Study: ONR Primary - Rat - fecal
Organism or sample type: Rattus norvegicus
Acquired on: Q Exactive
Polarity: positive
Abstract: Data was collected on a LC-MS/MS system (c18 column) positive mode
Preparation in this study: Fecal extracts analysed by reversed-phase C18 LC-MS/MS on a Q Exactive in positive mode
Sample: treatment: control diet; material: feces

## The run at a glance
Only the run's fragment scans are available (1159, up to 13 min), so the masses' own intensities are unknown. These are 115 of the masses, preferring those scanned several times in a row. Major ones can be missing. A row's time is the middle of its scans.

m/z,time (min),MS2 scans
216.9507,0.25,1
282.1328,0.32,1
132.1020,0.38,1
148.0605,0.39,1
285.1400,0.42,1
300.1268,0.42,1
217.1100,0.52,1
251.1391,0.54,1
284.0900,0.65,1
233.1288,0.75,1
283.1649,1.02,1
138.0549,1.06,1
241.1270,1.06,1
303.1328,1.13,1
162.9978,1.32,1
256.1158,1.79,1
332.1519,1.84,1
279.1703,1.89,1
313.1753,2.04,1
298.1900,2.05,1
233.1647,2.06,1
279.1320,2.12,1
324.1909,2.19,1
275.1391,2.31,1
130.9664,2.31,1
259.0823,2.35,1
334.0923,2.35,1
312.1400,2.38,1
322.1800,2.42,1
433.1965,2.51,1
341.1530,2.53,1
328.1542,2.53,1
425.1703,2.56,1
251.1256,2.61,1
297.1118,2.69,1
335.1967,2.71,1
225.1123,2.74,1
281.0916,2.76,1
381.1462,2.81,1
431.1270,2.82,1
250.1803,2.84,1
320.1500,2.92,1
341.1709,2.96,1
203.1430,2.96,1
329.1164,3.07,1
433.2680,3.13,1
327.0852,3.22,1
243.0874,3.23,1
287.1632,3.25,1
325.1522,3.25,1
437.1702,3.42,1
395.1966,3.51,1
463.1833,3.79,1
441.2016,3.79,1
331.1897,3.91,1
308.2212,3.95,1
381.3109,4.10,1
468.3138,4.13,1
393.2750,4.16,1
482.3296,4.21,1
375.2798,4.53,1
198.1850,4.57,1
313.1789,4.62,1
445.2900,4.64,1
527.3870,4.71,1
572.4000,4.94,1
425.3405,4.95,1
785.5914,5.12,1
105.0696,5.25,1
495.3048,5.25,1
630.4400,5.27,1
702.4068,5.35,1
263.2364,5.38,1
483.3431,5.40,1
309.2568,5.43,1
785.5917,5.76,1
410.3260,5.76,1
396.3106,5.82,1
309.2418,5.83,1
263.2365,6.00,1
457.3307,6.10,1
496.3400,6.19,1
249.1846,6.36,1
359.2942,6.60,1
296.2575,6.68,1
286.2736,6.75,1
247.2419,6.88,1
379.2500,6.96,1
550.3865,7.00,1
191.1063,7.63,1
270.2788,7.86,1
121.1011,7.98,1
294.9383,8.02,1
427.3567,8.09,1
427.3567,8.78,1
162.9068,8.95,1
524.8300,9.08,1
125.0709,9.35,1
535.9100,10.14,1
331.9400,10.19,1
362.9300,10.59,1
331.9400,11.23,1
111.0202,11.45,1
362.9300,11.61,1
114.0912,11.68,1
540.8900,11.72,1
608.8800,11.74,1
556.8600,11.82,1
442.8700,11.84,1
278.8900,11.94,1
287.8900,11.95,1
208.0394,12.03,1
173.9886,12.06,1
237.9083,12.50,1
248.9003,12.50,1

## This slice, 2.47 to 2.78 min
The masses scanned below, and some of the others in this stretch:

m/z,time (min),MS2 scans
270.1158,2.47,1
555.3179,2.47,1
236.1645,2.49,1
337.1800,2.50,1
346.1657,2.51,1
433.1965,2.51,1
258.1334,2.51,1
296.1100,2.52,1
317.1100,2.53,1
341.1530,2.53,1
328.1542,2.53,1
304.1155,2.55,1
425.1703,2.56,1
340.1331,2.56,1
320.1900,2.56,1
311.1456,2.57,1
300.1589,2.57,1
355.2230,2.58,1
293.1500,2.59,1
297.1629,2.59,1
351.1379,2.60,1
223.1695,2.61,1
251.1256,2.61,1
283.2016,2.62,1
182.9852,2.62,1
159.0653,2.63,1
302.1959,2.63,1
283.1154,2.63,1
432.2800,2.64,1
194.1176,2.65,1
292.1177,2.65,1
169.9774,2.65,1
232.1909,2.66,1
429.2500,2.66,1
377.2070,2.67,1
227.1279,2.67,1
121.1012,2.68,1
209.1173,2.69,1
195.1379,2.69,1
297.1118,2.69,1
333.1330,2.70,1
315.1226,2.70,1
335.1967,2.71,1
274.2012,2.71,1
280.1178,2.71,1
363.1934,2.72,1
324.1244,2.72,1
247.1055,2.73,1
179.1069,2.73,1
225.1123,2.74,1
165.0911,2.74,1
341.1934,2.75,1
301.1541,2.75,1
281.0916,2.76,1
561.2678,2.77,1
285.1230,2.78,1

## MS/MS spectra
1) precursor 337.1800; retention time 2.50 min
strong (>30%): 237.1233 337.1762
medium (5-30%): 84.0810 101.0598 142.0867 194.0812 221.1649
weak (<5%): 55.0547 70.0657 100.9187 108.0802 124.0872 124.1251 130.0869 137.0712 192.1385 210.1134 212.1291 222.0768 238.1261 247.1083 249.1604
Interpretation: By mass alone: 142.0867 C7H12NO2+, 137.0712 C7H9N2O+, 130.0869 C6H12NO2+, 84.0810 C5H10N+, 70.0657 C4H8N+, 55.0547 C4H7+. Commonly read as 84.0810 (lysine or pipecolate immonium), though other structures fit.

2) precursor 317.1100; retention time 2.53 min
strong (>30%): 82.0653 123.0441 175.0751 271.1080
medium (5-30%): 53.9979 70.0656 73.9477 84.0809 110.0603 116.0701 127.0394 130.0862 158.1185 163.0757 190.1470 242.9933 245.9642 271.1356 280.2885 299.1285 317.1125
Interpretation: By mass alone: 158.1185 C8H16NO2+, 127.0394 C6H7O3+, 116.0701 C5H10NO2+, 110.0603 C6H8NO+, 84.0809 C5H10N+, 82.0653 C5H8N+, 70.0656 C4H8N+. Commonly read as 84.0809 (lysine or pipecolate immonium), 70.0656 (proline immonium), though other structures fit.

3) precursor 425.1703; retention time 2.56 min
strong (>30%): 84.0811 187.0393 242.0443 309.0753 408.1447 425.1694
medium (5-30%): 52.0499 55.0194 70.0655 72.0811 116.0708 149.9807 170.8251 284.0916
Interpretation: C23H25N2O6+; most likely C23H24N2O6 as [M+H]+. No structure assigned.
Peaks: 425.1694: C23H25N2O6+ precursor; 408.1447: C23H22NO6+ (NH3 lost); 309.0753: C18H13O5+ (C5H12N2O lost); 284.0916: C16H14NO4+ (C7H11NO2 lost); 242.0443: C13H8NO4+ (C10H17NO2 lost); 187.0393: C11H7O3+; 116.0708: C5H10NO2+; 84.0811: C5H10N+; 72.0811: C4H10N+; 70.0655: C4H8N+

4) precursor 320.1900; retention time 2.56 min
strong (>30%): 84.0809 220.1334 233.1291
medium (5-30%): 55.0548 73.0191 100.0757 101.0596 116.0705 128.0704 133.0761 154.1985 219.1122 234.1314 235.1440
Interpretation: By mass alone: 133.0761 C8H9N2+, 116.0705 C5H10NO2+, 84.0809 C5H10N+, 55.0548 C4H7+. Commonly read as 84.0809 (lysine or pipecolate immonium), though other structures fit.

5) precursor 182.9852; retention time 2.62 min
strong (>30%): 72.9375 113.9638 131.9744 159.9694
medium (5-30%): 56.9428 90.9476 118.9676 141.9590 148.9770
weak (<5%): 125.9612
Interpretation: Reads as inorganic or metal-containing ion.

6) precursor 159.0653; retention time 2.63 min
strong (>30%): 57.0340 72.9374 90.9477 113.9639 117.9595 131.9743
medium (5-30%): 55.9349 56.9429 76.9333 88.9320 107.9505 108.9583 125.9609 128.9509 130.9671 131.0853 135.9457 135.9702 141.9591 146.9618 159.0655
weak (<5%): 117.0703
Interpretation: Tentative composition C7H11O4+. This scan alone may not settle the call. Much of the strong signal is not assigned to this ion.

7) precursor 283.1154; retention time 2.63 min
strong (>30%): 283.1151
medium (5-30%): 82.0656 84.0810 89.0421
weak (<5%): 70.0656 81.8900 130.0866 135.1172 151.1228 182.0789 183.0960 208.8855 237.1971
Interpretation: By mass alone: 151.1228 C9H15N2+, 130.0866 C6H12NO2+, 84.0810 C5H10N+, 82.0656 C5H8N+, 70.0656 C4H8N+. Commonly read as 84.0810 (lysine or pipecolate immonium), though other structures fit.

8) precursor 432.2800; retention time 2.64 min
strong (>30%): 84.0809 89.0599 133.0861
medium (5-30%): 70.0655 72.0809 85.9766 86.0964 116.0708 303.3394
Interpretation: Tentative composition C18H42NO10+.
Peaks: 133.0861: C6H13O3+; 116.0708: C5H10NO2+; 89.0599: C4H9O2+; 86.0964: C5H12N+; 84.0809: C5H10N+; 72.0809: C4H10N+; 70.0655: C4H8N+

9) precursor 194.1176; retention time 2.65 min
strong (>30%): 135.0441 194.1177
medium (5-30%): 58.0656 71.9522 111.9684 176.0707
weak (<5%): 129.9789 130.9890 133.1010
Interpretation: C11H16NO2+; most likely C11H16NO2 as [M]+. No structure assigned.
Chance of each structure for C11H16NO2 [M]+: (4-carboxyphenyl)methyl-trimethylazanium, C[N+](C)(C)Cc1ccc(C(=O)O)cc1 (0.48); (3-carboxyphenyl)methyl-trimethylazanium, C[N+](C)(C)Cc1cccc(C(=O)O)c1 (0.03); other (0.49)
Peaks: 194.1177: C11H16NO2+ precursor; 135.0441: C8H7O2+ (C3H9N lost); 133.1010: C10H13+ (CH3NO2 lost); 58.0656: C3H8N+ (C8H8O2 lost)

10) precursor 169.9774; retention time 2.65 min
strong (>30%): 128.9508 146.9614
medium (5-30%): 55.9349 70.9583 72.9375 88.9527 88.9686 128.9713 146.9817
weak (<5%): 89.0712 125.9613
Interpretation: Reads as inorganic or metal-containing ion.

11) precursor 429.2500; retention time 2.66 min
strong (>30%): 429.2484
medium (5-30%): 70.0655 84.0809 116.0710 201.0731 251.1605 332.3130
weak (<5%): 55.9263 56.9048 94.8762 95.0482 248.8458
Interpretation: By mass alone: 116.0710 C5H10NO2+, 84.0809 C5H10N+, 70.0655 C4H8N+. Commonly read as 84.0809 (lysine or pipecolate immonium), 70.0655 (proline immonium), though other structures fit.

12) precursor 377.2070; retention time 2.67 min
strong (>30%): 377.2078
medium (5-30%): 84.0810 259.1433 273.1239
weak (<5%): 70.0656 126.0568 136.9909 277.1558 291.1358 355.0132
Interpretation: Tentative composition C20H29N2O5+.
Chance of each structure for C20H28N2O5 [M+H]+: CC=C(C)C(=O)OC1CC(=O)N2CC3CC(C(=O)N4CCCCC34)C2C1O (0.43); other (0.57)
Peaks: 377.2078: C20H29N2O5+ precursor; 291.1358: C15H19N2O4+ (C5H10O lost); 277.1558: C15H21N2O3+ (C5H8O2 lost); 273.1239: C15H17N2O3+ (C5H12O2 lost); 259.1433: C15H19N2O2+ (C5H10O3 lost); 84.0810: C5H10N+; 70.0656: C4H8N+

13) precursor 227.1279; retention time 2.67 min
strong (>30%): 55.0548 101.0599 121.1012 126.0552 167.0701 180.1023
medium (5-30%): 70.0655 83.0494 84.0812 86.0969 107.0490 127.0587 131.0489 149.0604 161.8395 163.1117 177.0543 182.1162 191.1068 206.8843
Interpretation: Precursor loses 2 H2O to 191.1068, CH2O2 + H2O to 163.1117. By mass alone: 121.1012 C9H13+, 101.0599 C5H9O2+, 86.0969 C5H12N+, 84.0812 C5H10N+, 83.0494 C5H7O+, 70.0655 C4H8N+, 55.0548 C4H7+.

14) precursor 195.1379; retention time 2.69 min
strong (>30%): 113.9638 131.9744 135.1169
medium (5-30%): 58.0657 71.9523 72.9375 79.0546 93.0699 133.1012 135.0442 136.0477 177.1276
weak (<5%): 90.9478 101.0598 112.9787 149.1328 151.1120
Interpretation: C12H19O2+; most likely C12H18O2 as [M+H]+. No structure assigned. Much of the strong signal is not assigned to this ion.

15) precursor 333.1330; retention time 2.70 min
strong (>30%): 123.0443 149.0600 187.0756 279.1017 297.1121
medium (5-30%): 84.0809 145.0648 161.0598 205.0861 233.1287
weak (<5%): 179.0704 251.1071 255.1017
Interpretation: Precursor loses 2 H2O to 297.1121, 3 H2O to 279.1017, C6H10O4 to 187.0756. By mass alone: 123.0443 C7H7O2+, 84.0809 C5H10N+.

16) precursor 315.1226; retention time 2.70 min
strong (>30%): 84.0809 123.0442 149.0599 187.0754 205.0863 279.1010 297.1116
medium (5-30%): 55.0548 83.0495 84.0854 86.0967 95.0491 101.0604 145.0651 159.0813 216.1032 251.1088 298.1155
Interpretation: Precursor loses H2O to 297.1116, 2 H2O to 279.1010. By mass alone: 123.0442 C7H7O2+, 101.0604 C5H9O2+, 86.0967 C5H12N+, 84.0809 C5H10N+, 83.0495 C5H7O+, 55.0548 C4H7+. Commonly read as 84.0809 (lysine or pipecolate immonium), though other structures fit.

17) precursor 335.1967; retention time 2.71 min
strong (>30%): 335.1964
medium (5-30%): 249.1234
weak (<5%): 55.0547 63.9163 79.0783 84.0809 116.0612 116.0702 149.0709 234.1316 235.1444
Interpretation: Candidate ion formulas, none certain: C18H27N2O4+, score 0.75. Top candidate: [M+H]+ of C18H26N2O4. If C18H27N2O4+: fragment formulas: 249.1234 C13H17N2O3+, 235.1444 C13H19N2O2+, 149.0709 C8H9N2O+, 116.0702 C5H10NO2+, 84.0809 C5H10N+, 55.0547 C4H7+.

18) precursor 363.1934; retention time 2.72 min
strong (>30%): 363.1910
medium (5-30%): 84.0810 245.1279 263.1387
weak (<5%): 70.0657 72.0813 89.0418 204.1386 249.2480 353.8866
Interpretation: Candidate ion formulas, none certain: C16H31N2O5S+, score 0.17. By mass alone: 84.0810 C5H10N+, 72.0813 C4H10N+, 70.0657 C4H8N+. Commonly read as 84.0810 (lysine or pipecolate immonium), 70.0657 (proline immonium), though other structures fit.

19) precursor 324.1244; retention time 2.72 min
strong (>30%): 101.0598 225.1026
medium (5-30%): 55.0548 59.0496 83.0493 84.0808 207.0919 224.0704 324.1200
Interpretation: Candidate ion formulas, none certain: C16H22NO4S+, score 0.13. By mass alone: 84.0808 C5H10N+, 83.0493 C5H7O+, 59.0496 C3H7O+, 55.0548 C4H7+.

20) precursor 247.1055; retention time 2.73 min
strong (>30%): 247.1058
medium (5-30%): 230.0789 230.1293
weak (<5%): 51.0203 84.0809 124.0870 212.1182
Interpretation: C11H16N2NaO3+; most likely C11H16N2O3 as [M+Na]+. No structure assigned. This ion alone may not settle the call.
Peaks: 247.1058: C11H16N2NaO3+ precursor; 230.0789: C11H13NNaO3+ (NH3 lost); 84.0809: C5H10N+ (C6H6NNaO3 lost)

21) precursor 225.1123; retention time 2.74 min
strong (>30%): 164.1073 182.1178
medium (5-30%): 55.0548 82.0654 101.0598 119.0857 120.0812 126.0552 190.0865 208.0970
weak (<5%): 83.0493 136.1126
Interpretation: By mass alone: 164.1073 C10H14NO+, 120.0812 C8H10N+, 119.0857 C9H11+, 101.0598 C5H9O2+, 82.0654 C5H8N+, 55.0548 C4H7+.

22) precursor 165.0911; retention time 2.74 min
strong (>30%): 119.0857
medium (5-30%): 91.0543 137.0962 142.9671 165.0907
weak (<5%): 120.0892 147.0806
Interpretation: C10H13O2+; most likely C10H12O2 as [M+H]+. No structure assigned.
Peaks: 165.0907: C10H13O2+ precursor; 147.0806: C10H11O+ (H2O lost); 137.0962: C9H13O+ (CO lost); 119.0857: C9H11+ (CH2O2 lost); 91.0543: C7H7+ (C3H6O2 lost)

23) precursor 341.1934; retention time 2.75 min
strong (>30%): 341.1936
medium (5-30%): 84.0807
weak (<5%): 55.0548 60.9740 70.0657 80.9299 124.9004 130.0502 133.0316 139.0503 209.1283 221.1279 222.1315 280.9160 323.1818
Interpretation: By mass alone: 139.0503 C6H7N2O2+, 130.0502 C5H8NO3+, 84.0807 C5H10N+, 70.0657 C4H8N+, 55.0548 C4H7+. Commonly read as 84.0807 (lysine or pipecolate immonium), 70.0657 (proline immonium), though other structures fit.

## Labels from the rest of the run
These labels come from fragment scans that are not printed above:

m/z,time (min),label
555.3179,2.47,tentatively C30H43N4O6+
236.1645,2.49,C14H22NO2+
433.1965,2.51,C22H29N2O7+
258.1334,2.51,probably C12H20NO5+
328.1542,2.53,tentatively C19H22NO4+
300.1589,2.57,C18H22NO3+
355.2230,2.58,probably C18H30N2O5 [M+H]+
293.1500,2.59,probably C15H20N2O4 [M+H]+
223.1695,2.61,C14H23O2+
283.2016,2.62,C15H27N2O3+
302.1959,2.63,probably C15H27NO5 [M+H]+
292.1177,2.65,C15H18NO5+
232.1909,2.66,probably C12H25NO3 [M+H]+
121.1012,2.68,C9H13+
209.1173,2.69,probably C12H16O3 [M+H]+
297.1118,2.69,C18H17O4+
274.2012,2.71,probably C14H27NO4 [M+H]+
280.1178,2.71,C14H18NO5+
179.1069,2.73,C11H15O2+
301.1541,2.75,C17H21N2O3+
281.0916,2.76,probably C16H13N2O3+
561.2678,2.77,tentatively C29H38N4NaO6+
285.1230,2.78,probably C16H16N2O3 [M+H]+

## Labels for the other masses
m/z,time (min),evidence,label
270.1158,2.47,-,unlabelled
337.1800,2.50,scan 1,unlabelled
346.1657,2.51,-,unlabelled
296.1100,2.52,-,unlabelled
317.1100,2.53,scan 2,unlabelled
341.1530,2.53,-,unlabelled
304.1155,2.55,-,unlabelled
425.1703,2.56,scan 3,probably C23H24N2O6 [M+H]+
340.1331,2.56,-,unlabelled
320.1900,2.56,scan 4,unlabelled
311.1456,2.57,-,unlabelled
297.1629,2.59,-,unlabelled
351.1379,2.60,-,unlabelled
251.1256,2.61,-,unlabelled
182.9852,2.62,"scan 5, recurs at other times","probably an inorganic or metal-containing ion (perhaps background, or a peak's tail)"
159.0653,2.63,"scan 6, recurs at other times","tentatively C7H11O4+ (the spectrum may be mixed) (perhaps background, or a peak's tail)"
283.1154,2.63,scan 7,unlabelled
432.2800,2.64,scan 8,tentatively C18H42NO10+
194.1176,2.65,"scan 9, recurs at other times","probably C11H16NO2 [M]+ (perhaps background, or a peak's tail)"
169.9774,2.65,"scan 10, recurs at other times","probably an inorganic or metal-containing ion (perhaps background, or a peak's tail)"
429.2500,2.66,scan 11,unlabelled
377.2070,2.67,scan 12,tentatively C20H29N2O5+
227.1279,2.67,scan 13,unlabelled
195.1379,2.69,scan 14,probably C12H18O2 [M+H]+ (the spectrum may be mixed)
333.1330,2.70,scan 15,unlabelled
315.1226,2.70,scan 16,unlabelled
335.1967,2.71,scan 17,unlabelled
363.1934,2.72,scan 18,unlabelled
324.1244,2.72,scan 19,unlabelled
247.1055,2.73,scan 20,probably C11H16N2O3 [M+Na]+
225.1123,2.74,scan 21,unlabelled
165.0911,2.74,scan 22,probably C10H12O2 [M+H]+
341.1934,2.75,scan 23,unlabelled